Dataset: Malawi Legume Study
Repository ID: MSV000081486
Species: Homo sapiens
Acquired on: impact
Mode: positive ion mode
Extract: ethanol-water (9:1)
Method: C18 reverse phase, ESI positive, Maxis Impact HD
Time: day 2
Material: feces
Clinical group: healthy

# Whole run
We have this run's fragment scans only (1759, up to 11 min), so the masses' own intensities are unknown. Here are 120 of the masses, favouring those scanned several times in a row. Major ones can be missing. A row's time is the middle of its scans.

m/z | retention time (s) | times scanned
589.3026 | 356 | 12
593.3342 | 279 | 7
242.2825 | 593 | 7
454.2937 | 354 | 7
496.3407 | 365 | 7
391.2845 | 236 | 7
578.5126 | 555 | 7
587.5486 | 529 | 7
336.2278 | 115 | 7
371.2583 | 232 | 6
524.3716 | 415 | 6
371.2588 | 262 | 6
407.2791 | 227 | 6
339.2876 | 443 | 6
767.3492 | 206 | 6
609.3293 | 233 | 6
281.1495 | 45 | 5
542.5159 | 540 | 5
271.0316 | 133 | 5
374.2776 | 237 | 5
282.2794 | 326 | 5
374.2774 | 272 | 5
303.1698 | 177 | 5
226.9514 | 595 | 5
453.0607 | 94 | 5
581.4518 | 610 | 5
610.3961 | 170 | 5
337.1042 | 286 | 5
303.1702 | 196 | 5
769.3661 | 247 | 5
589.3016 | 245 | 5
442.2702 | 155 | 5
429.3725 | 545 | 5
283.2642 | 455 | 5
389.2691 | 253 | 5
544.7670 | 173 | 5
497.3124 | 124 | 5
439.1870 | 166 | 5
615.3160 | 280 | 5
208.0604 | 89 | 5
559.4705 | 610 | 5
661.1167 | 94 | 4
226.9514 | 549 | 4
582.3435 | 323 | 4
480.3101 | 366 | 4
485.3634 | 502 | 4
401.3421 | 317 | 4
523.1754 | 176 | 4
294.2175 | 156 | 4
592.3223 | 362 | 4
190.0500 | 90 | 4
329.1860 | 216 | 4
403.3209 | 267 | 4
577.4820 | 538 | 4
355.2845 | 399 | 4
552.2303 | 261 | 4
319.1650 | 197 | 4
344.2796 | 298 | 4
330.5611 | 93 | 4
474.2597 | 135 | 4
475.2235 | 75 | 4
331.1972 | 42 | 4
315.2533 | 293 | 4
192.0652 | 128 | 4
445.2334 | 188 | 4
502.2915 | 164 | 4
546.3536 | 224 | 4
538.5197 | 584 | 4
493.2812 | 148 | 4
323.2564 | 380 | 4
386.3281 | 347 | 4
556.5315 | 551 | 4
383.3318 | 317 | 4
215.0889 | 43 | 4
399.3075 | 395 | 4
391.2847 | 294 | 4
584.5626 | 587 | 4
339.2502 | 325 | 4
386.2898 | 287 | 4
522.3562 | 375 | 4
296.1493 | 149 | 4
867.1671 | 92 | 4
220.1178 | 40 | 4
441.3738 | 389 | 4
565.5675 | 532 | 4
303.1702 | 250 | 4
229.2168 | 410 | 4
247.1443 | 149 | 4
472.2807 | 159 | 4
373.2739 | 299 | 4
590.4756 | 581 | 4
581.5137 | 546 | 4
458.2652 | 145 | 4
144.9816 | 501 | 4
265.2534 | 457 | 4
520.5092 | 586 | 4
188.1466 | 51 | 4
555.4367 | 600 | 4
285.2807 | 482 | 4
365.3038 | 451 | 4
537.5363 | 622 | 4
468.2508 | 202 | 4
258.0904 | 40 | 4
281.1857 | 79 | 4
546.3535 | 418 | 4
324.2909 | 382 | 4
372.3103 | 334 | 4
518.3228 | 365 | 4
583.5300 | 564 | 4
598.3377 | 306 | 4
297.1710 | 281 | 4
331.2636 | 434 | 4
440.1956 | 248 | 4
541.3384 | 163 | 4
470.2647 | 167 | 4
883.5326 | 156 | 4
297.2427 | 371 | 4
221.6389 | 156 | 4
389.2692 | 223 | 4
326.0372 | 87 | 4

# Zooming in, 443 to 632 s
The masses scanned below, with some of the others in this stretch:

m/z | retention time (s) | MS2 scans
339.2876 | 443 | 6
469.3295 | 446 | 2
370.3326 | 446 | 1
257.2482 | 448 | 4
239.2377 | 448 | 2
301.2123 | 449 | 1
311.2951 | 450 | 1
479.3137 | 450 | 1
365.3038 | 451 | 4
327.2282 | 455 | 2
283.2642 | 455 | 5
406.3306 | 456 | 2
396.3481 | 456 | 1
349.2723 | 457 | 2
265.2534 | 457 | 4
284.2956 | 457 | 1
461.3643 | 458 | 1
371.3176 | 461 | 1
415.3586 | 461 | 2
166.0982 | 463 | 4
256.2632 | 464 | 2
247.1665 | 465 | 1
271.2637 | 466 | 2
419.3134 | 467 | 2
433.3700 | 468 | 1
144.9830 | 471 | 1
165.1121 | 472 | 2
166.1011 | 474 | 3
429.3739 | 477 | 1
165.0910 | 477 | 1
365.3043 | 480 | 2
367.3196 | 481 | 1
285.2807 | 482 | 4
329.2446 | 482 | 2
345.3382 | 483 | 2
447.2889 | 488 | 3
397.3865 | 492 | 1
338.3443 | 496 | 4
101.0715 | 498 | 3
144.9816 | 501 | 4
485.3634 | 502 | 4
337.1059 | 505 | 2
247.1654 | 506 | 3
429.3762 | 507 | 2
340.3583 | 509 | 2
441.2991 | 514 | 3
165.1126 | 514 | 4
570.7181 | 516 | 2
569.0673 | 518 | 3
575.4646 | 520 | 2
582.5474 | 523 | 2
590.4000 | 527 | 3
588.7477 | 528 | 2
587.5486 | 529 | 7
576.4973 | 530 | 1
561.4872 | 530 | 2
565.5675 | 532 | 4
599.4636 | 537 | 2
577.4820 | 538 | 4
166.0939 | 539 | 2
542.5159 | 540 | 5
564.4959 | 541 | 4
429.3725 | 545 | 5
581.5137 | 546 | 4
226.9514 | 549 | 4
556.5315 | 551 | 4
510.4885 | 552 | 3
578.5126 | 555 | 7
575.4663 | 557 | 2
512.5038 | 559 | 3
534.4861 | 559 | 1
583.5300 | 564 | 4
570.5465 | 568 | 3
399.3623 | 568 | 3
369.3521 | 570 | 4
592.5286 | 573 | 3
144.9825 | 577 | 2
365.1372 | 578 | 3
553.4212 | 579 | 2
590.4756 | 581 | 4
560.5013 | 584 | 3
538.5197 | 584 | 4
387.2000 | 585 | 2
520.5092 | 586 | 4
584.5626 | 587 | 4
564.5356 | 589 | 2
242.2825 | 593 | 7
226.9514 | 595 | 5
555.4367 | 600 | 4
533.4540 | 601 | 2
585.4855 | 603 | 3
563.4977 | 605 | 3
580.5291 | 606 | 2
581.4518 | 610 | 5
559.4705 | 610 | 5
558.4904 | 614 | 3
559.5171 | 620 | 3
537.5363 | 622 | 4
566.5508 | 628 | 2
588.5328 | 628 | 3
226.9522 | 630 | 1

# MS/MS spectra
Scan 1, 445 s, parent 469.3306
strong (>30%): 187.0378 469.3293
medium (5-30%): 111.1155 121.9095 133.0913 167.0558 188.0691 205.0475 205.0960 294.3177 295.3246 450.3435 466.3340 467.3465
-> Ion formula probably C30H45O4+. Estimated probability 0.79.
Ranked candidates for C30H44O4 [M+H]+:
  CCCCCCCCC=CCCCCCCCCOc1cc(C(=O)OC)c(O)c2ccccc12: 15%
  not listed: 85%
Peak formulas, by exact mass:
  469.3293: C30H45O4+ precursor
  187.0378: C11H7O3+

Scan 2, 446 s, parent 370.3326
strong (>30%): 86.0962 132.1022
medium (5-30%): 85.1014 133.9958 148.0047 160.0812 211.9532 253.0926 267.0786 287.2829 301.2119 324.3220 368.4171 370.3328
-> Composition C22H44NO3+; not identified further. Estimated probability 1.00.
Peak formulas, by exact mass:
  370.3328: C22H44NO3+ precursor
  132.1022: C6H14NO2+
  86.0962: C5H12N+
  85.1014: C6H13+

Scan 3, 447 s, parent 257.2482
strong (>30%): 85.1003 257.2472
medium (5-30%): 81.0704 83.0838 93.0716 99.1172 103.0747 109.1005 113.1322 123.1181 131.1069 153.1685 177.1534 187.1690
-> Composition C16H33O2+; not identified further. Estimated probability 0.98. Likely class: Fatty Acyls.
Ranked candidates for C16H32O2 [M+H]+:
  Methyl pentadecanoate, CCCCCCCCCCCCCCC(=O)OC: 11%
  Palmitic acid, CCCCCCCCCCCCCCCC(=O)O: 4%
  not listed: 85%
Peak formulas, by exact mass:
  257.2472: C16H33O2+ precursor
  187.1690: C11H23O2+ (C5H10 lost)
  131.1069: C7H15O2+ (C9H18 lost)
  113.1322: C8H17+ (C8H16O2 lost)
  109.1005: C8H13+
  103.0747: C5H11O2+ (C11H22 lost)
  99.1172: C7H15+ (C9H18O2 lost)
  85.1003: C6H13+ (C10H20O2 lost)
  81.0704: C6H9+

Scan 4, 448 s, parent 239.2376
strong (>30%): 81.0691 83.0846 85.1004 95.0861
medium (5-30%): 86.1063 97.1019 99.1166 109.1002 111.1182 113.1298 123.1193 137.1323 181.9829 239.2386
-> Composition C16H31O+; not identified further. Estimated probability 1.00. Likely class: Fatty Acyls.
Peak formulas, by exact mass:
  239.2386: C16H31O+ precursor
  137.1323: C10H17+ (C6H14O lost)
  109.1002: C8H13+ (C8H18O lost)
  99.1166: C7H15+ (C9H16O lost)
  97.1019: C7H13+ (C9H18O lost)
  95.0861: C7H11+ (C9H20O lost)
  85.1004: C6H13+ (C10H18O lost)
  83.0846: C6H11+ (C10H20O lost)
  81.0691: C6H9+ (C10H22O lost)

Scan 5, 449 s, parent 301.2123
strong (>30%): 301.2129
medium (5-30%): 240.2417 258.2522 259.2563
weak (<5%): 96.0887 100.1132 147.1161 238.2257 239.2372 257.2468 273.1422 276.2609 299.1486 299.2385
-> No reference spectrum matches. Formula: undetermined. Fragments with one fitting formula: 147.1161 C11H15+.

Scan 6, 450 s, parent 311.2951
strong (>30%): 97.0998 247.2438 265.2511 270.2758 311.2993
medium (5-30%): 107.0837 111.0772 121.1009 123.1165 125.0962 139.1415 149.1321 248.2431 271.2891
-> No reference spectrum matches. Formula: undetermined. Fragments with one fitting formula: 123.1165 C9H15+.

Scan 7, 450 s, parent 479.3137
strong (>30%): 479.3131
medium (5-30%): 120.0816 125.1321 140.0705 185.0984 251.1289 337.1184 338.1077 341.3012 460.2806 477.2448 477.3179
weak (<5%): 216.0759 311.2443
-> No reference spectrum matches. Formula: undetermined. Fragments with one fitting formula: 125.1321 C9H17+, 120.0816 C8H10N+. Often a marker: 120.0816 (phenylalanine immonium); isomers are possible.

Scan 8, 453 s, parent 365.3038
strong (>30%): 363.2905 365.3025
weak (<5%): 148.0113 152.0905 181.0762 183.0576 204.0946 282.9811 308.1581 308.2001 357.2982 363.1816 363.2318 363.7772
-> Ion formula probably C23H41O3+. A better scan would help confirm this.

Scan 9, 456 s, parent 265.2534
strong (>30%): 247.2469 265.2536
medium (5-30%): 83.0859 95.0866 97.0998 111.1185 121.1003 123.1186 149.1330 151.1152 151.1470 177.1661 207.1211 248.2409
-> Composition C18H33O+; not identified further.

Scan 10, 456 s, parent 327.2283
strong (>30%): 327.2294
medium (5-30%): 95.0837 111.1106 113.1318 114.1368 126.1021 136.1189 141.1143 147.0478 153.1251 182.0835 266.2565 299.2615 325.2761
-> Ion formula probably C20H32NaO2+. Another ion of the same compound would help confirm this.

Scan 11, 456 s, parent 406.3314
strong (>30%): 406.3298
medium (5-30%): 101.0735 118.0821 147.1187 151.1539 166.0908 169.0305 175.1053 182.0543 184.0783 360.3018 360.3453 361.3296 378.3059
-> Ion formula probably C25H44NO3+.

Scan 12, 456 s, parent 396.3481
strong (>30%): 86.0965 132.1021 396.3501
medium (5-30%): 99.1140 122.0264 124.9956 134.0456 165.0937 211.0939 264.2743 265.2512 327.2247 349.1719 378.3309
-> C24H46NO3+; most likely C24H45NO3 as [M+H]+. No structure assigned. Estimated probability 0.82. Likely class: Carboxylic acids and derivatives.
Peak formulas, by exact mass:
  396.3501: C24H46NO3+ precursor
  265.2512: C18H33O+ (C6H13NO2 lost)
  132.1021: C6H14NO2+
  86.0965: C5H12N+

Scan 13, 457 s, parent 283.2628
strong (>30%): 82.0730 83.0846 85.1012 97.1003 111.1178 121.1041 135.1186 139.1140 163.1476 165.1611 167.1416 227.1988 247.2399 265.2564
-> Composition C18H35O2+; not identified further. Much of the strong signal is not assigned to this ion.

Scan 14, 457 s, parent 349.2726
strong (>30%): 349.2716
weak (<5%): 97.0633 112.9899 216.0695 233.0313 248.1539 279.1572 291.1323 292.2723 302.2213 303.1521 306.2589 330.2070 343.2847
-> Ion formula probably C22H37O3+. A better scan would help confirm this.

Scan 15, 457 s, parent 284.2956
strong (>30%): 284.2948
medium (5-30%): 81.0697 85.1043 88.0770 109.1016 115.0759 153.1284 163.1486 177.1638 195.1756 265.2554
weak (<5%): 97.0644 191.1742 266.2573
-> Ion formula probably C18H38NO+.

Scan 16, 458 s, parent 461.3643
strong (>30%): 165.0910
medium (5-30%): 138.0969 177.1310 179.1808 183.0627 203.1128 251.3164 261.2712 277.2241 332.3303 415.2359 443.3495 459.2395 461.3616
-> Ion formula probably C29H49O4+. Estimated probability 0.55. Likely class: Prenol lipids.
Ranked candidates for C29H48O4 [M+H]+:
  13'-carboxy-alpha-tocopherol, Cc1c(C)c2c(c(C)c1O)CCC(C)(CCCC(C)CCCC(C)CCCC(C)C(=O)O)O2: 39%
  not listed: 61%
Peak formulas, by exact mass:
  461.3616: C29H49O4+ precursor
  443.3495: C29H47O3+ (H2O lost)
  165.0910: C10H13O2+

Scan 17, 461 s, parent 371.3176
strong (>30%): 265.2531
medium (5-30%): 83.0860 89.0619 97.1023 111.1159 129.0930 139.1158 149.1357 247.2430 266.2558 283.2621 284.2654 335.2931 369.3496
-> Composition C22H43O4+; not identified further. A better scan would help confirm this.

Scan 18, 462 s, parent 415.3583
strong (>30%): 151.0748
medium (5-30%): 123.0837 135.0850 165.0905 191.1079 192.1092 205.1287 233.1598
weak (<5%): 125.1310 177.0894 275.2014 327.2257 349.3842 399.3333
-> Ion formula probably C28H47O2+. Estimated probability 0.79.
Ranked candidates for C28H46O2 [M+H]+:
  CC(C)=CCCC(C)CCCC(C)CCCC1(C)CCc2cc(O)c(C)c(C)c2O1: 14%
  CC(=CCCC1(C)CCc2cc(O)c(C)c(C)c2O1)CCCC(C)CCCC(C)C: 13%
  CC(=CCCC(C)CCCC1(C)CCc2cc(O)c(C)c(C)c2O1)CCCC(C)C: 11%
  CC(=CCCC(C)CCCC1(C)CCc2c(C)c(O)cc(C)c2O1)CCCC(C)C: 10%
  CC(C)=CCCC(C)CCCC(C)CCCC1(C)CCc2c(C)c(O)cc(C)c2O1: 8%
  not listed: 44%
Peak formulas, by exact mass:
  165.0905: C10H13O2+
  151.0748: C9H11O2+

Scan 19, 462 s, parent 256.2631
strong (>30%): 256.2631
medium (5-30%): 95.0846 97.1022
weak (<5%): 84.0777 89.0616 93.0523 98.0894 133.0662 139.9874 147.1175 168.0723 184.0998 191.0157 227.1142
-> Ion formula probably C16H34NO+.

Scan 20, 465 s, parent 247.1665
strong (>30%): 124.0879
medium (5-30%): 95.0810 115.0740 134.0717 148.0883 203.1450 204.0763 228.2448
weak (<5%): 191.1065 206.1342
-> Ion formula probably C12H19N6+. A better scan would help confirm this. Estimated probability 0.80.
Peak formulas, by exact mass:
  134.0717: C7H8N3+ (C5H11N3 lost)
  124.0879: C6H10N3+ (C6H9N3 lost)

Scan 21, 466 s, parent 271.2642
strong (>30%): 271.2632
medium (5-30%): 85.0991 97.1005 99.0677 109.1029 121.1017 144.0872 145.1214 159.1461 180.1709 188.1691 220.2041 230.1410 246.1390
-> Composition C17H35O2+; not identified further. A better scan would help confirm this.

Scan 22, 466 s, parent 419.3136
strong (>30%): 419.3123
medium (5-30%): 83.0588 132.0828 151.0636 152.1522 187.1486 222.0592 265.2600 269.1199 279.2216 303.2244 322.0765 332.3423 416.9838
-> Ion formula probably C24H44NaO4+. Another ion of the same compound would help confirm this.

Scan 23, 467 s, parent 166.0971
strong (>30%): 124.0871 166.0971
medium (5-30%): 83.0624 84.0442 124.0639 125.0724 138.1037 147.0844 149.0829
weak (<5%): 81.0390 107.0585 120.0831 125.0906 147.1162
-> C8H12N3O+; most likely C8H11N3O as [M+H]+. No structure assigned. A better scan would help confirm this. Estimated probability 0.80.
Peak formulas, by exact mass:
  166.0971: C8H12N3O+ precursor
  124.0871: C6H10N3+ (C2H2O lost)
  84.0442: C4H6NO+ (C4H6N2 lost)

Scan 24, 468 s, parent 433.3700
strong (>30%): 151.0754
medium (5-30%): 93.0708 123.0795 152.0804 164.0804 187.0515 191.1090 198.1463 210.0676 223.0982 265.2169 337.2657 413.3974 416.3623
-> C28H49O3+; most likely C28H48O3 as [M+H]+. No structure assigned. A better scan would help confirm this. Estimated probability 0.77.
Ranked candidates for C28H48O3 [M+H]+:
  13'-Hydroxy-gamma-tocopherol, Cc1c(O)cc2c(c1C)OC(C)(CCCC(C)CCCC(C)CCCC(C)CO)CC2: 16%
  not listed: 84%
Peak formulas, by exact mass:
  265.2169: C17H29O2+ (C11H20O lost)
  151.0754: C9H11O2+
  123.0795: C8H11O+
  93.0708: C7H9+

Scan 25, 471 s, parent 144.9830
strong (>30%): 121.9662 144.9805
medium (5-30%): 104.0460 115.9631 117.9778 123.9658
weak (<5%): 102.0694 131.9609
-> Likely inorganic or metal-containing ion. Estimated probability 0.80.

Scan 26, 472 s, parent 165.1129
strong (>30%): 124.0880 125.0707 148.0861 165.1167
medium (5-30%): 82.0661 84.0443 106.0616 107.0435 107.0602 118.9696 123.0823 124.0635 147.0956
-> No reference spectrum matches. Formula: undetermined. Losses from the precursor: NH3 to 148.0861. Fragments with one fitting formula: 148.0861 C8H10N3+, 107.0602 C6H7N2+, 82.0661 C5H8N+.

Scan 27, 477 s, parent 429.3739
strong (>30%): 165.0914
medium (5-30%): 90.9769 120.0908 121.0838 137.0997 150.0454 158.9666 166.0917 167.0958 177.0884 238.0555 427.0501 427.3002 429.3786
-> Ion formula probably C29H49O2+. Estimated probability 0.55.
Peak formulas, by exact mass:
  165.0914: C10H13O2+

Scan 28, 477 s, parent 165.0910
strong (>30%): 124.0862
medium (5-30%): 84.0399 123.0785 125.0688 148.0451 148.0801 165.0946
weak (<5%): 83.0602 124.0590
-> Ion formula probably C10H13O2+. A better scan would help confirm this. Much of the strong signal is not assigned to this ion.

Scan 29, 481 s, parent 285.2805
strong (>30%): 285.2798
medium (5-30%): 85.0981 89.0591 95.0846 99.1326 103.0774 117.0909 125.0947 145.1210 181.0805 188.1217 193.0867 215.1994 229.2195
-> Ion formula probably C18H37O2+.

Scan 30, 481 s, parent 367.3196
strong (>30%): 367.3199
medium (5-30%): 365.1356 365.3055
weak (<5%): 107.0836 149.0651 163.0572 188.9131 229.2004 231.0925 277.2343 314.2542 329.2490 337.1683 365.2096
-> Ion formula probably C21H44NaO3+. A better scan would help confirm this.

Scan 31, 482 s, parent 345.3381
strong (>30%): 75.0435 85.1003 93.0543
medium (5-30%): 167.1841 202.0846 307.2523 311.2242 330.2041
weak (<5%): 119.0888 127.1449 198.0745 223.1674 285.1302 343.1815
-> Probably MG O-18:0, C21H44O3, as [M+H]+. A better scan would help confirm this. Estimated probability 0.81.
Peak formulas, by exact mass:
  93.0543: C3H9O3+
  85.1003: C6H13+
  75.0435: C3H7O2+

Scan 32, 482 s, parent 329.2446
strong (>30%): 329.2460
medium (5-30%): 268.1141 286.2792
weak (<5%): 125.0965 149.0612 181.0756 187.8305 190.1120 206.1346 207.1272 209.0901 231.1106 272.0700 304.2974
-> Ion formula probably C20H34NaO2+. Another ion of the same compound would help confirm this.

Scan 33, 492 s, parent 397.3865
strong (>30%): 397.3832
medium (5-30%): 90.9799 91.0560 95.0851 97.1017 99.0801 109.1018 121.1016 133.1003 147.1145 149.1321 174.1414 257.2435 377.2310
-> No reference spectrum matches. Formula: undetermined. Fragments with one fitting formula: 149.1321 C11H17+, 133.1003 C10H13+, 121.1016 C9H13+, 109.1018 C8H13+, 97.1017 C7H13+, 95.0851 C7H11+.

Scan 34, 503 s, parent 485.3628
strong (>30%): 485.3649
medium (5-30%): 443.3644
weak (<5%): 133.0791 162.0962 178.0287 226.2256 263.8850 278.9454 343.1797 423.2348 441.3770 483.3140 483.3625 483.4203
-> Ion formula probably C31H49O4+.

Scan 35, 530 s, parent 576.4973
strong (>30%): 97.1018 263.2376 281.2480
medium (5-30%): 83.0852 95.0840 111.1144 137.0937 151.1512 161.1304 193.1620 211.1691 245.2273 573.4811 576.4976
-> Ion formula probably C36H66NO4+.

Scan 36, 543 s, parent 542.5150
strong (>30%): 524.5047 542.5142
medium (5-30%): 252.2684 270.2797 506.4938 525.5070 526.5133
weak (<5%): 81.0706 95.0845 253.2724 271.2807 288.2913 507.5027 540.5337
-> C33H68NO4+; most likely C33H67NO4 as [M+H]+. No structure assigned. Estimated probability 0.96. Likely class: Sphingolipids.
Peak formulas, by exact mass:
  542.5142: C33H68NO4+ precursor
  524.5047: C33H66NO3+ (H2O lost)
  506.4938: C33H64NO2+ (2 H2O lost)
  288.2913: C17H38NO2+
  270.2797: C17H36NO+
  252.2684: C17H34N+
  95.0845: C7H11+
  81.0706: C6H9+

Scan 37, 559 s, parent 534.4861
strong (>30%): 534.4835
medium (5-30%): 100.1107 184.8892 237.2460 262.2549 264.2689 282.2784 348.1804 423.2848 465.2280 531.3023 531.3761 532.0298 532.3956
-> Fragments are those of a ceramide. Mass fits Cer 34:3;O2, C34H63NO3, as [M+H]+.
Peak formulas, by exact mass:
  534.4835: C34H64NO3+ precursor
  282.2784: C18H36NO+
  264.2689: C18H34N+

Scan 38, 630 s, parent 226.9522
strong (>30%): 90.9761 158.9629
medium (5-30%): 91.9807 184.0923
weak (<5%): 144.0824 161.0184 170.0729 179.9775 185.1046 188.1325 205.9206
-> Likely salt cluster ion. Estimated probability 0.80.

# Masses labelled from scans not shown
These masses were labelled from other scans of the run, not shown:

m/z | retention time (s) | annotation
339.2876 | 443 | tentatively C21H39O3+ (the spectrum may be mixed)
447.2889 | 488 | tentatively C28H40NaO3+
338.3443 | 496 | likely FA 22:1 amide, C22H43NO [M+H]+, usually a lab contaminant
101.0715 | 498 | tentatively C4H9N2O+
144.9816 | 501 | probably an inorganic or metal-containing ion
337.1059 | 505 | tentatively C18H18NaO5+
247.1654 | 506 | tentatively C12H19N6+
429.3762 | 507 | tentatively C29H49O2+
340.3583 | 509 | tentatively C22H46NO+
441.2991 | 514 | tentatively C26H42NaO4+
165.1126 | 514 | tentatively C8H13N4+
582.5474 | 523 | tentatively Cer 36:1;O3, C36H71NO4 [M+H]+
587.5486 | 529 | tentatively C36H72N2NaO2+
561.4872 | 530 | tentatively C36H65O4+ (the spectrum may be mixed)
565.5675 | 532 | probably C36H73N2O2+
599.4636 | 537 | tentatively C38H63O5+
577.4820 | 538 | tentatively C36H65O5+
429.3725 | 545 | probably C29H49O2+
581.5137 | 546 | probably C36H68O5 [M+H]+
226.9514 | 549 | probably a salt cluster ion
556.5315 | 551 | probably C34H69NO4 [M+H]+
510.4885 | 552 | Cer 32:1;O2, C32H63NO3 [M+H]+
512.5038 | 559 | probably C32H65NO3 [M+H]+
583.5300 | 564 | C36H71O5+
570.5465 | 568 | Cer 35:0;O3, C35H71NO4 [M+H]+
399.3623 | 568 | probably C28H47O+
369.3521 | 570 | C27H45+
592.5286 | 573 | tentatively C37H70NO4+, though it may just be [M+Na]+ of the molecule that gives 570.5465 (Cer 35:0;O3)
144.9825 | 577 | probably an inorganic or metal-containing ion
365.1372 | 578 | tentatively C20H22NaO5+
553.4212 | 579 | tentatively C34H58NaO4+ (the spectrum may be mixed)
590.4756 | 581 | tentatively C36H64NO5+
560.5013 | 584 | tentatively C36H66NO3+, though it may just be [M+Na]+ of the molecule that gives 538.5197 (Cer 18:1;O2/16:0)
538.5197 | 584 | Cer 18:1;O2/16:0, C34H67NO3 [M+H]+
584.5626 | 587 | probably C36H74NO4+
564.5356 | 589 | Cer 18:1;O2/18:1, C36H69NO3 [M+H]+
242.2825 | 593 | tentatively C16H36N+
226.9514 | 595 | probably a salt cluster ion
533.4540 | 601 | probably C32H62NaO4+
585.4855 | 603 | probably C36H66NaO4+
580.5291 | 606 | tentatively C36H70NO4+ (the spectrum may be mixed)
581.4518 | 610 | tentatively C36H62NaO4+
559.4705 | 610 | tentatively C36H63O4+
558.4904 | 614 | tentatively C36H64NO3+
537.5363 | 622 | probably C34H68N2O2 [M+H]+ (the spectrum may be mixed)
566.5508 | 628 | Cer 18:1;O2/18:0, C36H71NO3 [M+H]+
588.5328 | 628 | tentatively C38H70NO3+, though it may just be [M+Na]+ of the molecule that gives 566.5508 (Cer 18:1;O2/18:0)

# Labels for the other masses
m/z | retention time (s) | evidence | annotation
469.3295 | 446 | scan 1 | tentatively C30H45O4+
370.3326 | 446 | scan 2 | C22H44NO3+
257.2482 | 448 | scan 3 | C16H33O2+
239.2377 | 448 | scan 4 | C16H31O+
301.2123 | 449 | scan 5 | unlabelled
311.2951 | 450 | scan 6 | unlabelled
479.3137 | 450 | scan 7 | unlabelled
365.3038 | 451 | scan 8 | tentatively C23H41O3+
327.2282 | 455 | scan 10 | tentatively C20H32NaO2+
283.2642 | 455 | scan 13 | probably C18H35O2+ (the spectrum may be mixed)
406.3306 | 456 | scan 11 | tentatively C25H44NO3+
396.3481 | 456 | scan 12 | probably C24H45NO3 [M+H]+
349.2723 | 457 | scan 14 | tentatively C22H37O3+
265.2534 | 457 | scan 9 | probably C18H33O+
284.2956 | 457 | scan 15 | tentatively C18H38NO+
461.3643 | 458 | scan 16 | tentatively C29H49O4+
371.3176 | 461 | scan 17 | probably C22H43O4+
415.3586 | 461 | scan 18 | tentatively C28H47O2+
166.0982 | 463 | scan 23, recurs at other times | probably C8H11N3O [M+H]+ (perhaps background, or a peak's tail)
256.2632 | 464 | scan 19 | tentatively C16H34NO+
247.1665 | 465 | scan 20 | tentatively C12H19N6+
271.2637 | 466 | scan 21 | probably C17H35O2+
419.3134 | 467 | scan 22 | tentatively C24H44NaO4+
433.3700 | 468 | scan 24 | probably C28H48O3 [M+H]+
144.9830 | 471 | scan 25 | probably an inorganic or metal-containing ion
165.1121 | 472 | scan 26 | unlabelled
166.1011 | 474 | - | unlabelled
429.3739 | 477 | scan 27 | tentatively C29H49O2+
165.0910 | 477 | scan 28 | tentatively C10H13O2+ (the spectrum may be mixed)
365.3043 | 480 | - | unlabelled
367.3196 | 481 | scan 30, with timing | probably [M+Na]+ of the molecule that gives 345.3382 (likely MG O-18:0)
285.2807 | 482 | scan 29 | tentatively C18H37O2+
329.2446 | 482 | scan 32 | tentatively C20H34NaO2+
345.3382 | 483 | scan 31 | likely MG O-18:0, C21H44O3 [M+H]+
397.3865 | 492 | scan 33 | unlabelled
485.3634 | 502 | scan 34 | tentatively C31H49O4+
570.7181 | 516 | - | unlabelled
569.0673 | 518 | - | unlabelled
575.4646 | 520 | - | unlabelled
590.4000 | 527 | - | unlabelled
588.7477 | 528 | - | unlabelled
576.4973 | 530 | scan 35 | tentatively C36H66NO4+
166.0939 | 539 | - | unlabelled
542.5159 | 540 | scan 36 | probably C33H67NO4 [M+H]+
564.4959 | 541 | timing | probably [M+Na]+ of the molecule that gives 542.5159 (C33H67NO4)
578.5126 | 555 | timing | probably [M+Na]+ of the molecule that gives 556.5315 (C34H69NO4)
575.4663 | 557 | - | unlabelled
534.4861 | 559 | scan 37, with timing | Cer 34:3;O2, C34H63NO3 [M+H]+, though it may just be [M+Na]+ of the molecule that gives 512.5038 (C32H65NO3)
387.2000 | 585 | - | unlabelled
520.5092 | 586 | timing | probably [M+H-H2O]+ of the molecule that gives 538.5197 (Cer 18:1;O2/16:0)
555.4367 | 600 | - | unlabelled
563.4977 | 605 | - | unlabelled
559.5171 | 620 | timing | probably [M+Na]+ of the molecule that gives 537.5363 (C34H68N2O2)
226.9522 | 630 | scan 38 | probably a salt cluster ion

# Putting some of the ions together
- At 483 s, 2 masses probably come from one molecule, likely MG O-18:0 (C21H44O3): 345.3382 [M+H]+ and 367.3196 [M+Na]+.
- At 540 s, 2 masses probably come from one molecule, C33H67NO4: 542.5159 [M+H]+ and 564.4959 [M+Na]+.
- At 551 s, 2 masses probably come from one molecule, C34H69NO4: 556.5315 [M+H]+ and 578.5126 [M+Na]+.
- At 584 s, 2 masses probably come from one molecule, Cer 18:1;O2/16:0 (C34H67NO3): 538.5197 [M+H]+ and 520.5092 [M+H-H2O]+.
- At 622 s, 2 masses probably come from one molecule, C34H68N2O2: 537.5363 [M+H]+ and 559.5171 [M+Na]+.